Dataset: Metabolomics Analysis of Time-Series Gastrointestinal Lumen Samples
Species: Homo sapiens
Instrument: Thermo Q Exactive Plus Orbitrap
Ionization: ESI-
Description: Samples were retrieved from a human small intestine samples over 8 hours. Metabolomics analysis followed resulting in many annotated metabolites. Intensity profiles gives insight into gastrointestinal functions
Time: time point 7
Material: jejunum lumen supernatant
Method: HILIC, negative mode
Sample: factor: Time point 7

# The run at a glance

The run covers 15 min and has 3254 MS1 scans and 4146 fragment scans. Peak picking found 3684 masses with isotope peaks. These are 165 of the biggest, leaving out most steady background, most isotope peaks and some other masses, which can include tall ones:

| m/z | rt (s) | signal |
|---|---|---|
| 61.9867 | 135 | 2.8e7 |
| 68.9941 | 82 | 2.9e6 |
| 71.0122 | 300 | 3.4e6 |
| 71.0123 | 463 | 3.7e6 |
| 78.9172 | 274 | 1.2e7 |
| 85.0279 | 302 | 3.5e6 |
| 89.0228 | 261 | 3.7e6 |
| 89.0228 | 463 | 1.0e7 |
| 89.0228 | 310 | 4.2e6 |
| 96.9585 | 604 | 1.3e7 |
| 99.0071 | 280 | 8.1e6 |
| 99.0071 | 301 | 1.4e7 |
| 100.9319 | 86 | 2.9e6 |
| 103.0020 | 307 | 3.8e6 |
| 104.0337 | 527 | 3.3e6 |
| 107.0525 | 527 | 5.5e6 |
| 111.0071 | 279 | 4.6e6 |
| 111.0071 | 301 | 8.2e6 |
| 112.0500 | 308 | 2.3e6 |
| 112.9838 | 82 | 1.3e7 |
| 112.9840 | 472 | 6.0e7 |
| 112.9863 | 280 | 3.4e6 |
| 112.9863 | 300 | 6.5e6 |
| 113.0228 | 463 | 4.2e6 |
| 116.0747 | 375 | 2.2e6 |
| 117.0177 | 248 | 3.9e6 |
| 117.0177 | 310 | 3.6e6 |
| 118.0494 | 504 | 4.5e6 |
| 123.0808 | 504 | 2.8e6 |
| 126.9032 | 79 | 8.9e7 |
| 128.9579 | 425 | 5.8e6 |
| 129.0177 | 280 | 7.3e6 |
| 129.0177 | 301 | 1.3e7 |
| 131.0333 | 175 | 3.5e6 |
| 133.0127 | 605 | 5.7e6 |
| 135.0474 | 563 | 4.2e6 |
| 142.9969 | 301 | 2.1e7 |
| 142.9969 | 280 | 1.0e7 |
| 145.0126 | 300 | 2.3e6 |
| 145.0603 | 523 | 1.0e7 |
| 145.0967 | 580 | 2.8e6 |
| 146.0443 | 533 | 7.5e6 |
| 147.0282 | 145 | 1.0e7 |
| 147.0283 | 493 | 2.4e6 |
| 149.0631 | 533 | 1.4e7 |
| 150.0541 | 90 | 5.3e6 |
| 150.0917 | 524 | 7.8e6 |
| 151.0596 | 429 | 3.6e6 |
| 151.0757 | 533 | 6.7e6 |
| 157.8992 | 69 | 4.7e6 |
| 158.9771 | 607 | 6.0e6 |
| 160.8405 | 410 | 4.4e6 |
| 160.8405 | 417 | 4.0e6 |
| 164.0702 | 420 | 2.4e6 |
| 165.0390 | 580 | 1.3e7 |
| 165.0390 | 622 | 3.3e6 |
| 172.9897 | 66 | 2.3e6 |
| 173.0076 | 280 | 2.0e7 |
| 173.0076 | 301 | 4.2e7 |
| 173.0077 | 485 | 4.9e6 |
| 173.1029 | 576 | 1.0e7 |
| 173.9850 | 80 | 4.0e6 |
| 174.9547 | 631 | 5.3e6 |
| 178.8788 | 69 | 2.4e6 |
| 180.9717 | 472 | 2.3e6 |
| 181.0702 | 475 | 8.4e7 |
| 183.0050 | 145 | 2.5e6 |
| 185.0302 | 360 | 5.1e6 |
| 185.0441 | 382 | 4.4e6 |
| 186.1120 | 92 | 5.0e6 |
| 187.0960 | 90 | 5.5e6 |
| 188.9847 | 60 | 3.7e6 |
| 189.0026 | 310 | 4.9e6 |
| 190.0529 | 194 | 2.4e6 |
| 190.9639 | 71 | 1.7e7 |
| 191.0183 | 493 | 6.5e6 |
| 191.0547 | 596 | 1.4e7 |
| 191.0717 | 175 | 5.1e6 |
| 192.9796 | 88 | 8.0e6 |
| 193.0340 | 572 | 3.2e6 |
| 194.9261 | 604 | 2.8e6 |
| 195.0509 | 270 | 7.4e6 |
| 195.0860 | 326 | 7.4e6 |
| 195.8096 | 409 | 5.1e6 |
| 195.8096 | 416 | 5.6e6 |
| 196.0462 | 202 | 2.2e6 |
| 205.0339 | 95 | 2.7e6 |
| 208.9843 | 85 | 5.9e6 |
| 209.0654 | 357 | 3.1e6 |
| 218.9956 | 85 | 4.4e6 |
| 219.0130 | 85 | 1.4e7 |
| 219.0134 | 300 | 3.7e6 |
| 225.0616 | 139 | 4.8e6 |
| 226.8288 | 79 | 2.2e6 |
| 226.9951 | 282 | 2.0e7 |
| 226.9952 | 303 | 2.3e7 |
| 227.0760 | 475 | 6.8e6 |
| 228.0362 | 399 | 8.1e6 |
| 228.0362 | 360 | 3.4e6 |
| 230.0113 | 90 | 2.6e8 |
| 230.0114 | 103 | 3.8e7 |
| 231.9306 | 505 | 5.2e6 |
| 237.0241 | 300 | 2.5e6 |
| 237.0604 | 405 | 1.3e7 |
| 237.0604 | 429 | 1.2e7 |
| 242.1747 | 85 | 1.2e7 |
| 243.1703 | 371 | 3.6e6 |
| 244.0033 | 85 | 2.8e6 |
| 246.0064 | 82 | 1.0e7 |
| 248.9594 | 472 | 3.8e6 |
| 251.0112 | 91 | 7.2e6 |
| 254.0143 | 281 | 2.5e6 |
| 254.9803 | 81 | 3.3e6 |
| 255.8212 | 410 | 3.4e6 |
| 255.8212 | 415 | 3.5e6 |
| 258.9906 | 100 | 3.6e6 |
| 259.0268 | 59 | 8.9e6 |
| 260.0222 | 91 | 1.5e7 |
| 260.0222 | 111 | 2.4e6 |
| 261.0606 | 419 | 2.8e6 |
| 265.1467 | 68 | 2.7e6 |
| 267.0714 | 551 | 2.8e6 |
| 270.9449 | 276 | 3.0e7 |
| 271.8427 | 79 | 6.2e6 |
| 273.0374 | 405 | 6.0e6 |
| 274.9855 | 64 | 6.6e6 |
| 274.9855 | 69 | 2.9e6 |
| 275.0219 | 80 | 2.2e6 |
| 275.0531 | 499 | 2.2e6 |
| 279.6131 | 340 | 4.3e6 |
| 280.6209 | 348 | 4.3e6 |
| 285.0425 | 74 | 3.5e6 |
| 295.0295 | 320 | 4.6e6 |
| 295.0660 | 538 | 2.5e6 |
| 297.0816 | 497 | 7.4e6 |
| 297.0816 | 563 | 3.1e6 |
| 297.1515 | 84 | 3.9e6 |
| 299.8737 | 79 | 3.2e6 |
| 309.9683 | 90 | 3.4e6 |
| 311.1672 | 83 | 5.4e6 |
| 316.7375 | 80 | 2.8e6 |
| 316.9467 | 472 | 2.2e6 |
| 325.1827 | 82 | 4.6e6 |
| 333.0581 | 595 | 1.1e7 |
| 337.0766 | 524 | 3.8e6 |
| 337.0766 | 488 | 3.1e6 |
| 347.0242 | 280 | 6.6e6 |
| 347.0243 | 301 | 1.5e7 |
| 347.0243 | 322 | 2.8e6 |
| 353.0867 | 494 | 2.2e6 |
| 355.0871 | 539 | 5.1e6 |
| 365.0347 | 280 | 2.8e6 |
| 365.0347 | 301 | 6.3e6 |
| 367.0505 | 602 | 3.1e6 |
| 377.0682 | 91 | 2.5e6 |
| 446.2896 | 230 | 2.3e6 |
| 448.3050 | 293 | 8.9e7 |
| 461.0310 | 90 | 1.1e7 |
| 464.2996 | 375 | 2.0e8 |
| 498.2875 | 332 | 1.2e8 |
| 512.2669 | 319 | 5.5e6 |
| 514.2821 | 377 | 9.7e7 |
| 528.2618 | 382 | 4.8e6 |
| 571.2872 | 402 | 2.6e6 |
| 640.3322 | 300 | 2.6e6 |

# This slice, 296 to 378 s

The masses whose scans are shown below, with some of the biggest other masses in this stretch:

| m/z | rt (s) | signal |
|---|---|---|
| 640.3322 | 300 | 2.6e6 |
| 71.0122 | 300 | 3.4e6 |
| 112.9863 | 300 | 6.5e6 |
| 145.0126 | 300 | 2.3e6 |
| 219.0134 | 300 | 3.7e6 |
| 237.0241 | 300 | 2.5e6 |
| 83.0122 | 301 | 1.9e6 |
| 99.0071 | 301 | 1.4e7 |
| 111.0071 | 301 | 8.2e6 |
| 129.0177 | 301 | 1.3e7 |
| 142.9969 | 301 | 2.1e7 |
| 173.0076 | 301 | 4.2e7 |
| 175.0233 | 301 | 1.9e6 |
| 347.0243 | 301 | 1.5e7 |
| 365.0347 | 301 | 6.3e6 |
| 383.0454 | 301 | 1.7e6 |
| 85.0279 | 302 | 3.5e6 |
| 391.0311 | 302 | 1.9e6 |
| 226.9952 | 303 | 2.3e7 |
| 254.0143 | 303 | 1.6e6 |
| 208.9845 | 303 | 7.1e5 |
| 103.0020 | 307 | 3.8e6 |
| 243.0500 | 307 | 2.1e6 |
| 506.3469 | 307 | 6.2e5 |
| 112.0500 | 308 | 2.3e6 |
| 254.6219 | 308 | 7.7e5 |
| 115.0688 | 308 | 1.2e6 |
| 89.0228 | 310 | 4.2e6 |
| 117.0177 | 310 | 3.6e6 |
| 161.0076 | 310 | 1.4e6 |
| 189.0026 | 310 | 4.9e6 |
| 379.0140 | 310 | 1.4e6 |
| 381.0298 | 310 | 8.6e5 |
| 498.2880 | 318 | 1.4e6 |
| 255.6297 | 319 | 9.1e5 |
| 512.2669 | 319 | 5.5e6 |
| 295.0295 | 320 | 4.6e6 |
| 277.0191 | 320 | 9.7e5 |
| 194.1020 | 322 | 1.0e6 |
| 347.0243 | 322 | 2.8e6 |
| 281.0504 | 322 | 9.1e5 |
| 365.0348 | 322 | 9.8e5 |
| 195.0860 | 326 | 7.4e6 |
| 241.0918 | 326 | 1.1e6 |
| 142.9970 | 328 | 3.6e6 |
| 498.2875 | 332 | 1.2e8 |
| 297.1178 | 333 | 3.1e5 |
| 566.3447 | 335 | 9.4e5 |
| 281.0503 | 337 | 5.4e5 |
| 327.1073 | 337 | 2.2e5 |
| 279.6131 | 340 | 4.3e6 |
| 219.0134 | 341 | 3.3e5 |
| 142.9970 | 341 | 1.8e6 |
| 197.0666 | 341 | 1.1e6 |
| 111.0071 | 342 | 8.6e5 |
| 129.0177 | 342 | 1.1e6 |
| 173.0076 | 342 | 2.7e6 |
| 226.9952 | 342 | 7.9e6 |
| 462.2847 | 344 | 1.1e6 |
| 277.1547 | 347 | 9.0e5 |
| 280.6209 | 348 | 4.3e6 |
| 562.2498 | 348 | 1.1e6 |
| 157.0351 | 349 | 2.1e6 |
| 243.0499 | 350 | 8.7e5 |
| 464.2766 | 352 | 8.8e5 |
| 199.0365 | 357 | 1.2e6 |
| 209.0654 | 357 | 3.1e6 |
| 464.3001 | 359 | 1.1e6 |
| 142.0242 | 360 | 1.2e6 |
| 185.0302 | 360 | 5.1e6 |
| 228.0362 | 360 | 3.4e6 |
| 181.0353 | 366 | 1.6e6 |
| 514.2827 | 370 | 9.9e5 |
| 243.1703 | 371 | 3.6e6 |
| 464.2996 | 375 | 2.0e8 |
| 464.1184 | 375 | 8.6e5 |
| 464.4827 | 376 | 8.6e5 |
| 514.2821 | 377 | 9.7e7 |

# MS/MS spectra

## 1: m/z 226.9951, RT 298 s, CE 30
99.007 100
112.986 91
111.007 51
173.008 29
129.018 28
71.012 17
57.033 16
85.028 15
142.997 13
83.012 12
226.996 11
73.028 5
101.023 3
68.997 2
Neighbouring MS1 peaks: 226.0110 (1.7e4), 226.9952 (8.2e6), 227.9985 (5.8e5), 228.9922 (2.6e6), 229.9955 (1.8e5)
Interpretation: Ion C6H8ClO7-, likely [M-H]- of C6H9ClO7; structure open.
Peak assignments:
57.033: C3H5O-
71.012: C3H3O2-
73.028: C3H5O2-
83.012: C4H3O2-
85.028: C4H5O2-
99.007: C4H3O3-
111.007: C5H3O3-
112.986: C4HO4-
129.018: C5H5O4- loss of CH3ClO3
142.997: C5H3O5-
173.008: C6H5O6-
226.996: C6H8ClO7- precursor
Candidates, with the chance of each:
O=C1OC(C(O)CO)C2(O)OC12O as [M+Cl]-, p=0.08
5-[(1S)-1,2-dihydroxyethyl]-4-hydroperoxyoxolane-2,3-dione, O=C1OC(C(O)CO)C(OO)C1=O as [M+Cl]-, p=0.07
5-[(1S)-1,2-dihydroxyethyl]-3,3-dihydroxyoxolane-2,4-dione, O=C1OC(C(O)CO)C(=O)C1(O)O as [M+Cl]-, p=0.06
O=C(O)C(O)C(O)C(Cl)C(O)C(=O)O as [M-H]- (in silico), p=0.04
not listed, p=0.75

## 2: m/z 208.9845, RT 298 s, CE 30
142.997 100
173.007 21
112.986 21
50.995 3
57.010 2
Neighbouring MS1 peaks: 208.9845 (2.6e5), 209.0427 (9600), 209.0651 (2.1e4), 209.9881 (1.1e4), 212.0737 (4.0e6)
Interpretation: [M+Cl]- of C6H6O6, probably Dehydroascorbic acid, O=C1OC(C(O)CO)C(=O)C1=O.
Peak assignments:
112.986: C4HO4- (*C1OC(=O)C(=O)C1=O)
142.997: C5H3O5- (*C(O)C1OC(=O)C(=O)C1=O)
173.007: C6H5O6- loss of HCl
Candidates for C6H6O6 [M+Cl]-, with the chance of each:
Dehydroascorbic acid, O=C1OC(C(O)CO)C(=O)C1=O, p=0.79
not listed, p=0.21

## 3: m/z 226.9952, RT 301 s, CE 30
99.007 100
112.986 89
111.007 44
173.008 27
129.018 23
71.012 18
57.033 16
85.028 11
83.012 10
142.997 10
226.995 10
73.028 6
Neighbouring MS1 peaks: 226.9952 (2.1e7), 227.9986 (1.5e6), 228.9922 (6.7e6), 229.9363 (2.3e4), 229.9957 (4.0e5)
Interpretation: Ion C6H8ClO7-, likely [M-H]- of C6H9ClO7; structure open.
Peak assignments:
57.033: C3H5O-
71.012: C3H3O2-
73.028: C3H5O2-
83.012: C4H3O2-
85.028: C4H5O2-
99.007: C4H3O3-
111.007: C5H3O3-
112.986: C4HO4-
129.018: C5H5O4- loss of CH3ClO3
142.997: C5H3O5-
173.008: C6H5O6-
226.995: C6H8ClO7- precursor
Candidates, with the chance of each:
O=C1OC(C(O)CO)C2(O)OC12O as [M+Cl]-, p=0.08
5-[(1S)-1,2-dihydroxyethyl]-4-hydroperoxyoxolane-2,3-dione, O=C1OC(C(O)CO)C(OO)C1=O as [M+Cl]-, p=0.07
5-[(1S)-1,2-dihydroxyethyl]-3,3-dihydroxyoxolane-2,4-dione, O=C1OC(C(O)CO)C(=O)C1(O)O as [M+Cl]-, p=0.06
O=C(O)C(O)C(O)C(Cl)C(O)C(=O)O as [M-H]- (in silico), p=0.04
not listed, p=0.75

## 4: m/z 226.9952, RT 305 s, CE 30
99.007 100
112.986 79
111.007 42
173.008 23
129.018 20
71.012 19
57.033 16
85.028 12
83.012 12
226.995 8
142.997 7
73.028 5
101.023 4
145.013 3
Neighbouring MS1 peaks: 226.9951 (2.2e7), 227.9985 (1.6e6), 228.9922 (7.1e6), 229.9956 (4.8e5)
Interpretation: Ion C6H8ClO7-, likely [M-H]- of C6H9ClO7; structure open.
Peak assignments:
57.033: C3H5O-
71.012: C3H3O2-
73.028: C3H5O2-
83.012: C4H3O2-
85.028: C4H5O2-
99.007: C4H3O3-
111.007: C5H3O3-
112.986: C4HO4-
129.018: C5H5O4- loss of CH3ClO3
142.997: C5H3O5-
173.008: C6H5O6-
226.995: C6H8ClO7- precursor
Candidates, with the chance of each:
O=C1OC(C(O)CO)C2(O)OC12O as [M+Cl]-, p=0.08
5-[(1S)-1,2-dihydroxyethyl]-4-hydroperoxyoxolane-2,3-dione, O=C1OC(C(O)CO)C(OO)C1=O as [M+Cl]-, p=0.07
5-[(1S)-1,2-dihydroxyethyl]-3,3-dihydroxyoxolane-2,4-dione, O=C1OC(C(O)CO)C(=O)C1(O)O as [M+Cl]-, p=0.06
O=C(O)C(O)C(O)C(Cl)C(O)C(=O)O as [M-H]- (in silico), p=0.04
not listed, p=0.75

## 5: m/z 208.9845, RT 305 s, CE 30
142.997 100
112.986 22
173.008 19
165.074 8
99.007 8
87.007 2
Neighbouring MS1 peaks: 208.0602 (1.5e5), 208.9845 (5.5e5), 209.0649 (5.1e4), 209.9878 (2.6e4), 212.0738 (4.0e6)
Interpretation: [M+Cl]- of C6H6O6, probably Dehydroascorbic acid, O=C1OC(C(O)CO)C(=O)C1=O.
Peak assignments:
99.007: C4H3O3-
112.986: C4HO4- (*C1OC(=O)C(=O)C1=O)
142.997: C5H3O5- (*C(O)C1OC(=O)C(=O)C1=O)
173.008: C6H5O6- loss of HCl
Candidates for C6H6O6 [M+Cl]-, with the chance of each:
Dehydroascorbic acid, O=C1OC(C(O)CO)C(=O)C1=O, p=0.79
not listed, p=0.21

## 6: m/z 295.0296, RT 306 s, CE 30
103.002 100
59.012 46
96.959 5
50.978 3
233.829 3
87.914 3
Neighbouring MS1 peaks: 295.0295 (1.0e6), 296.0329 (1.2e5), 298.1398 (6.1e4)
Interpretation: Ion C9H11O11-, likely [M-H]- of C9H12O11; structure open. A better scan would help confirm this.
Peak assignments:
59.012: C2H3O2-
103.002: C3H3O4-

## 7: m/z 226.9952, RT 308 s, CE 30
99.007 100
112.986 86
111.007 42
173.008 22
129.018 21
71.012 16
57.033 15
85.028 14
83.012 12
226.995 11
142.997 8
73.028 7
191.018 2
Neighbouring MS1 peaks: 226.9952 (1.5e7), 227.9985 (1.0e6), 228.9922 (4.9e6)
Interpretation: Ion C6H8ClO7-, likely [M-H]- of C6H9ClO7; structure open.
Peak assignments:
57.033: C3H5O-
71.012: C3H3O2-
73.028: C3H5O2-
83.012: C4H3O2-
85.028: C4H5O2-
99.007: C4H3O3-
111.007: C5H3O3-
112.986: C4HO4-
129.018: C5H5O4- loss of CH3ClO3
142.997: C5H3O5-
173.008: C6H5O6-
226.995: C6H8ClO7- precursor
Candidates, with the chance of each:
O=C1OC(C(O)CO)C2(O)OC12O as [M+Cl]-, p=0.08
5-[(1S)-1,2-dihydroxyethyl]-4-hydroperoxyoxolane-2,3-dione, O=C1OC(C(O)CO)C(OO)C1=O as [M+Cl]-, p=0.07
5-[(1S)-1,2-dihydroxyethyl]-3,3-dihydroxyoxolane-2,4-dione, O=C1OC(C(O)CO)C(=O)C1(O)O as [M+Cl]-, p=0.06
O=C(O)C(O)C(O)C(Cl)C(O)C(=O)O as [M-H]- (in silico), p=0.04
not listed, p=0.75

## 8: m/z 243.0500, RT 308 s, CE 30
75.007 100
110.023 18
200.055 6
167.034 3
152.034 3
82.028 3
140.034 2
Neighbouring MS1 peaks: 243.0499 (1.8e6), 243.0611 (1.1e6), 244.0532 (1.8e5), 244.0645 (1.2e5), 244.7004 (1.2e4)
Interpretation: Fragments with one fitting formula: 75.007 C2H3O3-. Formula candidates: C11H7N4O3-, score 0.17. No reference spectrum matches.

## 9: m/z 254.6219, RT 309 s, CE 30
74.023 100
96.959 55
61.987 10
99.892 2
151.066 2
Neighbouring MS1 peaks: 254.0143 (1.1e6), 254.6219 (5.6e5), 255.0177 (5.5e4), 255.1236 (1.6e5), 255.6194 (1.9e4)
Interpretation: Reads as multiply charged ion. Another ion of the same compound would help confirm this.

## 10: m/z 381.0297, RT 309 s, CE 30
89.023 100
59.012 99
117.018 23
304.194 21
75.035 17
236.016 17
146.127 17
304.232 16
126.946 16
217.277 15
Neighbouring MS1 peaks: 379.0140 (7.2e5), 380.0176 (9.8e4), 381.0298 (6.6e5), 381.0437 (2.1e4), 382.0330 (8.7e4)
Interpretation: Formula candidates: C11H14N2O11P-, score 0.60. Top candidate: [M-H]- of C11H15N2O11P. Under C11H14N2O11P-: fragment formulas: 117.018 C4H5O4-, 89.023 C3H5O3-, 59.012 C2H3O2-. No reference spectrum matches.

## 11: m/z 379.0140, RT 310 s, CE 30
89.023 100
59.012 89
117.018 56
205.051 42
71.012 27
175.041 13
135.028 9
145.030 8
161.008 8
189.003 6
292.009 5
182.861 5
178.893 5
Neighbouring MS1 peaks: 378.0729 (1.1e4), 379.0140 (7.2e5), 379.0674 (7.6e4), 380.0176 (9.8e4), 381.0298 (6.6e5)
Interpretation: Fragments with one fitting formula: 89.023 C3H5O3-, 71.012 C3H3O2-, 59.012 C2H3O2-. Possible markers: 89.023 (lactate). No confident formula. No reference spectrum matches.

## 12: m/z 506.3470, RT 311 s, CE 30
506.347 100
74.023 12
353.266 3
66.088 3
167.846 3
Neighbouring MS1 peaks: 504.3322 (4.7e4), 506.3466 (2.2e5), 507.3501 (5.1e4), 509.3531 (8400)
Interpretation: Best ion formula, uncertain: C29H48NO6-.
Peak assignments:
74.023: C2H4NO2-
353.266: C21H37O4-
506.347: C29H48NO6- precursor

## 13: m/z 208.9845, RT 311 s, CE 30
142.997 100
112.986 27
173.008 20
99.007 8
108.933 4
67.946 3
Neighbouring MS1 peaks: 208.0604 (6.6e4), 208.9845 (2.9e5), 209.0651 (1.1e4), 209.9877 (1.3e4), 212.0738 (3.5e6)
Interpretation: [M+Cl]- of C6H6O6, probably Dehydroascorbic acid, O=C1OC(C(O)CO)C(=O)C1=O.
Peak assignments:
99.007: C4H3O3-
112.986: C4HO4- (*C1OC(=O)C(=O)C1=O)
142.997: C5H3O5- (*C(O)C1OC(=O)C(=O)C1=O)
173.008: C6H5O6- loss of HCl
Candidates for C6H6O6 [M+Cl]-, with the chance of each:
Dehydroascorbic acid, O=C1OC(C(O)CO)C(=O)C1=O, p=0.80
not listed, p=0.20

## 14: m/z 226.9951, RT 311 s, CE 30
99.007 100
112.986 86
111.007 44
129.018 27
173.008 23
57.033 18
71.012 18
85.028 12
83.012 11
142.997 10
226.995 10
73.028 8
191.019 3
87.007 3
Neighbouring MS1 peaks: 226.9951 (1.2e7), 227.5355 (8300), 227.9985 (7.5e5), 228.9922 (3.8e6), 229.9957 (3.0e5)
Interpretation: Ion C6H8ClO7-, likely [M-H]- of C6H9ClO7; structure open.
Peak assignments:
57.033: C3H5O-
71.012: C3H3O2-
73.028: C3H5O2-
83.012: C4H3O2-
85.028: C4H5O2-
99.007: C4H3O3-
111.007: C5H3O3-
112.986: C4HO4-
129.018: C5H5O4- loss of CH3ClO3
142.997: C5H3O5-
173.008: C6H5O6-
226.995: C6H8ClO7- precursor
Candidates, with the chance of each:
O=C1OC(C(O)CO)C2(O)OC12O as [M+Cl]-, p=0.08
5-[(1S)-1,2-dihydroxyethyl]-4-hydroperoxyoxolane-2,3-dione, O=C1OC(C(O)CO)C(OO)C1=O as [M+Cl]-, p=0.07
5-[(1S)-1,2-dihydroxyethyl]-3,3-dihydroxyoxolane-2,4-dione, O=C1OC(C(O)CO)C(=O)C1(O)O as [M+Cl]-, p=0.06
O=C(O)C(O)C(O)C(Cl)C(O)C(=O)O as [M-H]- (in silico), p=0.04
not listed, p=0.75

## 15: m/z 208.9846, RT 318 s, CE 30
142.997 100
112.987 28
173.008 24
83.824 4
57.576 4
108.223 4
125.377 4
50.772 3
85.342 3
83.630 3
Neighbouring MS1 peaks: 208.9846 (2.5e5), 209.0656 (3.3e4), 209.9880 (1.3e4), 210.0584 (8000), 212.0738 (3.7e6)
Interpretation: [M+Cl]- of C6H6O6, probably Dehydroascorbic acid, O=C1OC(C(O)CO)C(=O)C1=O.
Peak assignments:
112.987: C4HO4- (*C1OC(=O)C(=O)C1=O)
142.997: C5H3O5- (*C(O)C1OC(=O)C(=O)C1=O)
173.008: C6H5O6- loss of HCl
Candidates for C6H6O6 [M+Cl]-, with the chance of each:
Dehydroascorbic acid, O=C1OC(C(O)CO)C(=O)C1=O, p=0.80
not listed, p=0.20

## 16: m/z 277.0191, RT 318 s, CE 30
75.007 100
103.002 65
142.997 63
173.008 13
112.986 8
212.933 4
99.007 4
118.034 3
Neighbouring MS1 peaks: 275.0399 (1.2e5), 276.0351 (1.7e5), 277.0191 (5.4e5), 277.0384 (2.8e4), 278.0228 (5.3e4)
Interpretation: This mass peaks at the same time as that of scan 6, and together they fit one molecule, C9H12O11, as [M-H]- there and [M-H-H2O]- here. So this ion is probably C9H9O10-.
Peak assignments:
75.007: C2H3O3-
103.002: C3H3O4-
112.986: C4HO4-
142.997: C5H3O5-
173.008: C6H5O6-

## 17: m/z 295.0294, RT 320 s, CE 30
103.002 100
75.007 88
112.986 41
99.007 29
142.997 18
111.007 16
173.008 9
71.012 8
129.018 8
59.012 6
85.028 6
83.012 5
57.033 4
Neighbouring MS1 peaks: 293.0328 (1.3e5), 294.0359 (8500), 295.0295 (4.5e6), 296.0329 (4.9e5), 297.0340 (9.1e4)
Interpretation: Ion C9H11O11-, likely [M-H]- of C9H12O11; structure open.
Peak assignments:
57.033: C3H5O-
59.012: C2H3O2-
71.012: C3H3O2-
75.007: C2H3O3-
83.012: C4H3O2-
85.028: C4H5O2-
99.007: C4H3O3-
103.002: C3H3O4-
111.007: C5H3O3-
112.986: C4HO4-
129.018: C5H5O4-
142.997: C5H3O5-
173.008: C6H5O6-

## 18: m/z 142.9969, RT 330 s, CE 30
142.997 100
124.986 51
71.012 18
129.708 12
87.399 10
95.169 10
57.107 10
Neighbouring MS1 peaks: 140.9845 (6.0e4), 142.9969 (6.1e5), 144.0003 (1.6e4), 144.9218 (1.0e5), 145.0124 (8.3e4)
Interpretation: Best ion formula, uncertain: C5H3O5-. A better scan would help confirm this.
Peak assignments:
71.012: C3H3O2- loss of C2O3
142.997: C5H3O5- precursor

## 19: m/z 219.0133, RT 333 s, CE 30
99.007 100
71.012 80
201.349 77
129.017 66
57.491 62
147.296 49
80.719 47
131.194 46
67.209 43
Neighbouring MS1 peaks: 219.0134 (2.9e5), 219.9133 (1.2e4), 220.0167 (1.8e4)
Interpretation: The ion is C7H7O8-. Some main peaks are unassigned, so the spectrum may be mixed.

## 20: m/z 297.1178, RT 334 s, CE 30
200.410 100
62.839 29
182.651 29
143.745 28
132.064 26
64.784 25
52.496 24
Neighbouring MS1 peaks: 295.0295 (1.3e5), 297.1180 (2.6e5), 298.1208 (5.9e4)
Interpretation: Best ion formula, uncertain: C11H21O9-. A better scan would help confirm this. Some main peaks are unassigned, so the spectrum may be mixed.

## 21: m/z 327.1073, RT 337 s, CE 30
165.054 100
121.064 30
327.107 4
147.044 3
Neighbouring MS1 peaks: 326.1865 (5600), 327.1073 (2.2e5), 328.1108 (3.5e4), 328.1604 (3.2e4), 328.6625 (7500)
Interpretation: [M-H]- of C15H20O8; a weak lead is Dihydromelilotoside, O=C(O)CCc1ccccc1OC1OC(CO)C(O)C(O)C1O or something close to it.
Peak assignments:
121.064: C8H9O-
165.054: C9H9O3-
327.107: C15H19O8- precursor

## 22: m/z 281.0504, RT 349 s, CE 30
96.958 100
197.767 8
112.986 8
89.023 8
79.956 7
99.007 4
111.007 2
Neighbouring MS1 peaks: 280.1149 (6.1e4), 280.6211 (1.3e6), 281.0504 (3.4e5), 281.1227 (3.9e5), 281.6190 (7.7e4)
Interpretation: Reads as inorganic or metal-containing ion. The spectrum may be mixed.

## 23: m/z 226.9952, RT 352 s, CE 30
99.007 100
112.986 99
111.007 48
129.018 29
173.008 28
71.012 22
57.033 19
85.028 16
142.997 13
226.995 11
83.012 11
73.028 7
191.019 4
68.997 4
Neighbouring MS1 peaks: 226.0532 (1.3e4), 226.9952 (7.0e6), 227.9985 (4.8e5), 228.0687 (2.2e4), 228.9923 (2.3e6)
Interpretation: Ion C6H8ClO7-, likely [M-H]- of C6H9ClO7; structure open.
Peak assignments:
57.033: C3H5O-
71.012: C3H3O2-
73.028: C3H5O2-
83.012: C4H3O2-
85.028: C4H5O2-
99.007: C4H3O3-
111.007: C5H3O3-
112.986: C4HO4-
129.018: C5H5O4- loss of CH3ClO3
142.997: C5H3O5-
173.008: C6H5O6-
226.995: C6H8ClO7- precursor
Candidates, with the chance of each:
O=C1OC(C(O)CO)C2(O)OC12O as [M+Cl]-, p=0.08
5-[(1S)-1,2-dihydroxyethyl]-4-hydroperoxyoxolane-2,3-dione, O=C1OC(C(O)CO)C(OO)C1=O as [M+Cl]-, p=0.07
5-[(1S)-1,2-dihydroxyethyl]-3,3-dihydroxyoxolane-2,4-dione, O=C1OC(C(O)CO)C(=O)C1(O)O as [M+Cl]-, p=0.06
O=C(O)C(O)C(O)C(Cl)C(O)C(=O)O as [M-H]- (in silico), p=0.04
not listed, p=0.75

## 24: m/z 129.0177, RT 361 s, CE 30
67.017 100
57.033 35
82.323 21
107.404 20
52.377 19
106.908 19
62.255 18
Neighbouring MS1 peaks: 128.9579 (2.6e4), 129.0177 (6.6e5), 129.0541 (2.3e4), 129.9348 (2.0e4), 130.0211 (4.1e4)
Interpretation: Best ion formula, uncertain: C5H5O4-.
Peak assignments:
57.033: C3H5O- loss of C2O3
67.017: C4H3O- loss of CH2O3

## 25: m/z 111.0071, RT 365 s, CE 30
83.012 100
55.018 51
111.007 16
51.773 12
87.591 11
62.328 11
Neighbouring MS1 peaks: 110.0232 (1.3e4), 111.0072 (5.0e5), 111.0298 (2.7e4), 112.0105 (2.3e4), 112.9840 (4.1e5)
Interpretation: Ion C5H3O3-, likely [M-H]- of C5H4O3; structure open.
Peak assignments:
55.018: C3H3O- loss of C2O2
83.012: C4H3O2- loss of CO
111.007: C5H3O3- precursor
Candidates for C5H4O3 [M-H]-, with the chance of each:
3-hydroxy-2H-pyran-2-one, O=c1occcc1O, p=0.07
2-hydroxyfuran-3-carbaldehyde, O=Cc1ccoc1O, p=0.06
5-hydroxyfuran-2-carbaldehyde, O=Cc1ccc(O)o1, p=0.06
3-hydroxyfuran-2-carbaldehyde, O=Cc1occc1O, p=0.04
5-hydroxycyclopent-3-ene-1,2-dione, O=C1C=CC(O)C1=O (in silico), p=0.04
not listed, p=0.73

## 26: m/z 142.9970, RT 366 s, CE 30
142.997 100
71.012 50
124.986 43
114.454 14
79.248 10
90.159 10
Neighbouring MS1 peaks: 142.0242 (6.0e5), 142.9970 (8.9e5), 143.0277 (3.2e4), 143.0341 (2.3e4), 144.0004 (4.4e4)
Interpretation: Best ion formula, uncertain: C5H3O5-. A better scan would help confirm this.
Peak assignments:
71.012: C3H3O2- loss of C2O3
142.997: C5H3O5- precursor

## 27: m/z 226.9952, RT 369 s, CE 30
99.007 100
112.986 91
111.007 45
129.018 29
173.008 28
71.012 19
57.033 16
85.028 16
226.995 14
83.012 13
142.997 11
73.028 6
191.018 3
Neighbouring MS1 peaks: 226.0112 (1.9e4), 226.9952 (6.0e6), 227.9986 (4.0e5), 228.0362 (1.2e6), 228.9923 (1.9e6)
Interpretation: Ion C6H8ClO7-, likely [M-H]- of C6H9ClO7; structure open.
Peak assignments:
57.033: C3H5O-
71.012: C3H3O2-
73.028: C3H5O2-
83.012: C4H3O2-
85.028: C4H5O2-
99.007: C4H3O3-
111.007: C5H3O3-
112.986: C4HO4-
129.018: C5H5O4- loss of CH3ClO3
142.997: C5H3O5-
173.008: C6H5O6-
226.995: C6H8ClO7- precursor
Candidates, with the chance of each:
O=C1OC(C(O)CO)C2(O)OC12O as [M+Cl]-, p=0.08
5-[(1S)-1,2-dihydroxyethyl]-4-hydroperoxyoxolane-2,3-dione, O=C1OC(C(O)CO)C(OO)C1=O as [M+Cl]-, p=0.07
5-[(1S)-1,2-dihydroxyethyl]-3,3-dihydroxyoxolane-2,4-dione, O=C1OC(C(O)CO)C(=O)C1(O)O as [M+Cl]-, p=0.06
O=C(O)C(O)C(O)C(Cl)C(O)C(=O)O as [M-H]- (in silico), p=0.04
not listed, p=0.75

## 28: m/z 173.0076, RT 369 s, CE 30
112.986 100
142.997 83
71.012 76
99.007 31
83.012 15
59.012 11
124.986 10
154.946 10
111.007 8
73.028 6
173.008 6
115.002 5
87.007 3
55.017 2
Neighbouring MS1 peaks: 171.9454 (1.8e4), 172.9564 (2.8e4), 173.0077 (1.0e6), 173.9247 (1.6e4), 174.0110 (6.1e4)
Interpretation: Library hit: Dehydroascorbic acid; C6H6O6; [M-H]-; O=C1OC(C(O)CO)C(=O)C1=O.
Peak assignments:
55.017: C3H3O-
59.012: C2H3O2- acetate or sugar cross-ring ion
71.012: C3H3O2-
73.028: C3H5O2- loss of C3O4
83.012: C4H3O2- loss of C2H2O4
87.007: C3H3O3- loss of C3H2O3
99.007: C4H3O3- loss of C2H2O3
111.007: C5H3O3- loss of CH2O3
112.986: C4HO4- (*C1OC(=O)C(=O)C1=O)
115.002: C4H3O4- loss of C2H2O2
142.997: C5H3O5- loss of CH2O
173.008: C6H5O6- precursor

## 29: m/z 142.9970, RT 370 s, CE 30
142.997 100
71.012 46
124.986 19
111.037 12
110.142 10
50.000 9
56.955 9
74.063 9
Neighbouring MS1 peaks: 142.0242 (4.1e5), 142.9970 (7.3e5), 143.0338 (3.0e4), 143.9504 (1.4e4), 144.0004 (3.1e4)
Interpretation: Best ion formula, uncertain: C5H3O5-. A better scan would help confirm this.
Peak assignments:
71.012: C3H3O2- loss of C2O3
142.997: C5H3O5- precursor

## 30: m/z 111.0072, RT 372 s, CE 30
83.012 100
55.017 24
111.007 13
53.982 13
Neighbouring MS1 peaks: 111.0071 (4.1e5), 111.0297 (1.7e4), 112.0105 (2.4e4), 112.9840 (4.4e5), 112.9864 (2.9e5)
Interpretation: Best ion formula, uncertain: C5H3O3-.
Peak assignments:
55.017: C3H3O- loss of C2O2
83.012: C4H3O2- loss of CO
111.007: C5H3O3- precursor
Candidates for C5H4O3 [M-H]-, with the chance of each:
3-hydroxy-2H-pyran-2-one, O=c1occcc1O, p=0.33
not listed, p=0.67

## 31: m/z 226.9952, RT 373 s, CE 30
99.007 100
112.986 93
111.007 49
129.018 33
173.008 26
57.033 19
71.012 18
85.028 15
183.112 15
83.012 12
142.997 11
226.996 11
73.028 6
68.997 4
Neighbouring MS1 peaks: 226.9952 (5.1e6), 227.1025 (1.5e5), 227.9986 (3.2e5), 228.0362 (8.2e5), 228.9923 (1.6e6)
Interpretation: Ion C6H8ClO7-, likely [M-H]- of C6H9ClO7; structure open.
Peak assignments:
57.033: C3H5O-
71.012: C3H3O2-
73.028: C3H5O2-
83.012: C4H3O2-
85.028: C4H5O2-
99.007: C4H3O3-
111.007: C5H3O3-
112.986: C4HO4-
129.018: C5H5O4- loss of CH3ClO3
142.997: C5H3O5-
173.008: C6H5O6-
226.996: C6H8ClO7- precursor
Candidates, with the chance of each:
O=C1OC(C(O)CO)C2(O)OC12O as [M+Cl]-, p=0.08
5-[(1S)-1,2-dihydroxyethyl]-4-hydroperoxyoxolane-2,3-dione, O=C1OC(C(O)CO)C(OO)C1=O as [M+Cl]-, p=0.07
5-[(1S)-1,2-dihydroxyethyl]-3,3-dihydroxyoxolane-2,4-dione, O=C1OC(C(O)CO)C(=O)C1(O)O as [M+Cl]-, p=0.06
O=C(O)C(O)C(O)C(Cl)C(O)C(=O)O as [M-H]- (in silico), p=0.04
not listed, p=0.75

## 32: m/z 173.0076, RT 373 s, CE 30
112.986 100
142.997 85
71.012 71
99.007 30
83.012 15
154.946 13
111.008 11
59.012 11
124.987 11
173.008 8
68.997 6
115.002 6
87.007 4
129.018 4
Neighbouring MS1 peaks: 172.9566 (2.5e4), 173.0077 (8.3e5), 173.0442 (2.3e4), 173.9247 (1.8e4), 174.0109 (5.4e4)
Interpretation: Neutral formula C6H6O6 ([M-H]-); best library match Dehydroascorbic acid, SMILES O=C1OC(C(O)CO)C(=O)C1=O.
Peak assignments:
59.012: C2H3O2- acetate or sugar cross-ring ion
68.997: C3HO2-
71.012: C3H3O2-
83.012: C4H3O2- loss of C2H2O4
87.007: C3H3O3- loss of C3H2O3
99.007: C4H3O3- loss of C2H2O3
111.008: C5H3O3- loss of CH2O3
112.986: C4HO4- (*C1OC(=O)C(=O)C1=O)
115.002: C4H3O4- loss of C2H2O2
129.018: C5H5O4- loss of CO2
142.997: C5H3O5- loss of CH2O
173.008: C6H5O6- precursor

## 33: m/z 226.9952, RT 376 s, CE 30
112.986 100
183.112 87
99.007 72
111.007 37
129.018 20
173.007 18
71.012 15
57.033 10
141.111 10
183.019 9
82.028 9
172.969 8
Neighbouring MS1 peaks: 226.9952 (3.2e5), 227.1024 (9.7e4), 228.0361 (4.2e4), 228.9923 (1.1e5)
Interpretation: Best ion formula, uncertain: C6H8ClO7-.
Peak assignments:
57.033: C3H5O-
71.012: C3H3O2-
99.007: C4H3O3-
111.007: C5H3O3-
112.986: C4HO4-
129.018: C5H5O4- loss of CH3ClO3
173.007: C6H5O6-
Candidates for C6H8O7 [M+Cl]-, with the chance of each:
O=C1OC(C(O)CO)C2(O)OC12O, p=0.08
5-[(1S)-1,2-dihydroxyethyl]-3,3-dihydroxyoxolane-2,4-dione, O=C1OC(C(O)CO)C(=O)C1(O)O, p=0.07
5-[(1S)-1,2-dihydroxyethyl]-3,4,5-trihydroxyfuran-2-one, O=C1OC(O)(C(O)CO)C(O)=C1O, p=0.06
O=C1OC(C(O)CO)C(O)=C1OO, p=0.06
O=C1OC(C(O)CO)C(O)(O)C1=O (in silico), p=0.05
not listed, p=0.68

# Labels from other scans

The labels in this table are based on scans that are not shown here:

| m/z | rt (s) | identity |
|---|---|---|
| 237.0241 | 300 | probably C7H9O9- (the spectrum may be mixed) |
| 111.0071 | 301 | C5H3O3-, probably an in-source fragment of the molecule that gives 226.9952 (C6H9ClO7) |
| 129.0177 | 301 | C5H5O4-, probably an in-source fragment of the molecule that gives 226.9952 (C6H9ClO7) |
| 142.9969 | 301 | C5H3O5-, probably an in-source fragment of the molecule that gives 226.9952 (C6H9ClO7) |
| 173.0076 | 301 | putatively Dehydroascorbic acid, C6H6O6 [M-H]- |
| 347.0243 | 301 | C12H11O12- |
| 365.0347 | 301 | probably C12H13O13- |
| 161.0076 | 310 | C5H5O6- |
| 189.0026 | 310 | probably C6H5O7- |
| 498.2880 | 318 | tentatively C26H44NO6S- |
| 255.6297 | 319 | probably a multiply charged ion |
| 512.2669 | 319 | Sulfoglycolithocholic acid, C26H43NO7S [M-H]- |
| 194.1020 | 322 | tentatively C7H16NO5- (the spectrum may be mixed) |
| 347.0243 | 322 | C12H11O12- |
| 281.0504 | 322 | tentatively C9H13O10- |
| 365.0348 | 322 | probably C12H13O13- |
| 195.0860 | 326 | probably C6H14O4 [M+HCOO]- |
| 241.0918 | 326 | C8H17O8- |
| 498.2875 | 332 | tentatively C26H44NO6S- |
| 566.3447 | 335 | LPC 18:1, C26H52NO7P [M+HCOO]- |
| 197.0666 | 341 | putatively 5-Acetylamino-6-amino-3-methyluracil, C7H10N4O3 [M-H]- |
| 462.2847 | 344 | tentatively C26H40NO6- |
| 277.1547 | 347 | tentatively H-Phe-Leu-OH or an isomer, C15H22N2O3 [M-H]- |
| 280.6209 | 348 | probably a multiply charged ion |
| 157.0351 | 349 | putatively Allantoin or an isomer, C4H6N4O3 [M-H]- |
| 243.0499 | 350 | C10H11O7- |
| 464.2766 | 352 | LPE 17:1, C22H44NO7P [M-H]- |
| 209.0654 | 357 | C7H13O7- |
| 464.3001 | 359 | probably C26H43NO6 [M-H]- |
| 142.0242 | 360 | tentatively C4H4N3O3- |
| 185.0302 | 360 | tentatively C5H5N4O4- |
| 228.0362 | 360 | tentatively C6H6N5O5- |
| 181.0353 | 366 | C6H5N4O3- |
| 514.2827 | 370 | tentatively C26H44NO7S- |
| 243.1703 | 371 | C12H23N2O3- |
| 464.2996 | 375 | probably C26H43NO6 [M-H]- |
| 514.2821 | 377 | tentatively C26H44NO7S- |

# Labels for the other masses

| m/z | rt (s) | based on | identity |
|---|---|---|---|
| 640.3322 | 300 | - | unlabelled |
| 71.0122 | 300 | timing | probably an in-source fragment of the molecule that gives 226.9952 (C6H9ClO7) |
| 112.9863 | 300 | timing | probably an in-source fragment of the molecule that gives 226.9952 (C6H9ClO7) |
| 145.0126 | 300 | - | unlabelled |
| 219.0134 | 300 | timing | probably [M+HCOO]- of the molecule that gives 173.0076 (putatively Dehydroascorbic acid) |
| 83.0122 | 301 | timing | probably an in-source fragment of the molecule that gives 226.9952 (C6H9ClO7) |
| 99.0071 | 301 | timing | probably an in-source fragment of the molecule that gives 226.9952 (C6H9ClO7) |
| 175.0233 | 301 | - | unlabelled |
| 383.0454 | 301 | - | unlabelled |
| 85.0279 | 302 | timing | probably an in-source fragment of the molecule that gives 226.9952 (C6H9ClO7) |
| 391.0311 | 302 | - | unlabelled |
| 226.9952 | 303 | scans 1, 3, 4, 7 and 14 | probably C6H9ClO7 [M-H]- |
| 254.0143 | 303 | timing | probably [M+NO3]- of the molecule that gives 237.0241 (C6H8O7) |
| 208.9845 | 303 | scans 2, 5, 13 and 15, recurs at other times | likely Dehydroascorbic acid, C6H6O6 [M+Cl]- (perhaps background, or a peak's tail) |
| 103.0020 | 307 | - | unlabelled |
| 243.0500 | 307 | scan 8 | unlabelled |
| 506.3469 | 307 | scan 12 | tentatively C29H48NO6- |
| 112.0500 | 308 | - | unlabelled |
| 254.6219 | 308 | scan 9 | probably a multiply charged ion |
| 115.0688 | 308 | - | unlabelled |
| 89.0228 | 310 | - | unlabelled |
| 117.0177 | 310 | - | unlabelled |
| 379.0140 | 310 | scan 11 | unlabelled |
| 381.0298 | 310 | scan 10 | unlabelled |
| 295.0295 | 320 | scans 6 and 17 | probably C9H12O11 [M-H]- |
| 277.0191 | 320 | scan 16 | probably C9H10O10 [M-H]- |
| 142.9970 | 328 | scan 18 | tentatively C5H3O5- |
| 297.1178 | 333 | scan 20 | tentatively C11H21O9- (the spectrum may be mixed) |
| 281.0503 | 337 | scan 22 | probably an inorganic or metal-containing ion |
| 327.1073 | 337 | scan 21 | tentatively Dihydromelilotoside or an isomer, C15H20O8 [M-H]- |
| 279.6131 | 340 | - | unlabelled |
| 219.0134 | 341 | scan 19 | probably C7H7O8- (the spectrum may be mixed) |
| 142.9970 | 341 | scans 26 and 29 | tentatively C5H3O5- |
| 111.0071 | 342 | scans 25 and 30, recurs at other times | probably C5H4O3 [M-H]- (perhaps background, or a peak's tail) |
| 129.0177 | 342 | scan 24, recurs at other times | tentatively C5H5O4- (perhaps background, or a peak's tail) |
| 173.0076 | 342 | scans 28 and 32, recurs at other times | putatively Dehydroascorbic acid, C6H6O6 [M-H]- (perhaps background, or a peak's tail) |
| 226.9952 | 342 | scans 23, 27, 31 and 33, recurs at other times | probably C6H9ClO7 [M-H]- (perhaps background, or a peak's tail) |
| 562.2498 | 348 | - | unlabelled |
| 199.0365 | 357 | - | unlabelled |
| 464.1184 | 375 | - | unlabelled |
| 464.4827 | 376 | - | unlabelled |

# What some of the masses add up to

- At 300 s, 2 masses probably come from one molecule, C6H8O7: 237.0241 [M+HCOO]- and 254.0143 [M+NO3]-.
- At 301 s, 2 masses probably come from one molecule, putatively Dehydroascorbic acid (C6H6O6): 173.0076 [M-H]- and 219.0134 [M+HCOO]-.
- At 303 s, 9 masses probably come from one molecule, C6H9ClO7: 226.9952 [M-H]-, 71.0122 fragment, 83.0122 fragment, 85.0279 fragment, 99.0071 fragment, 111.0071 fragment, 112.9863 fragment, 129.0177 fragment and 142.9969 fragment.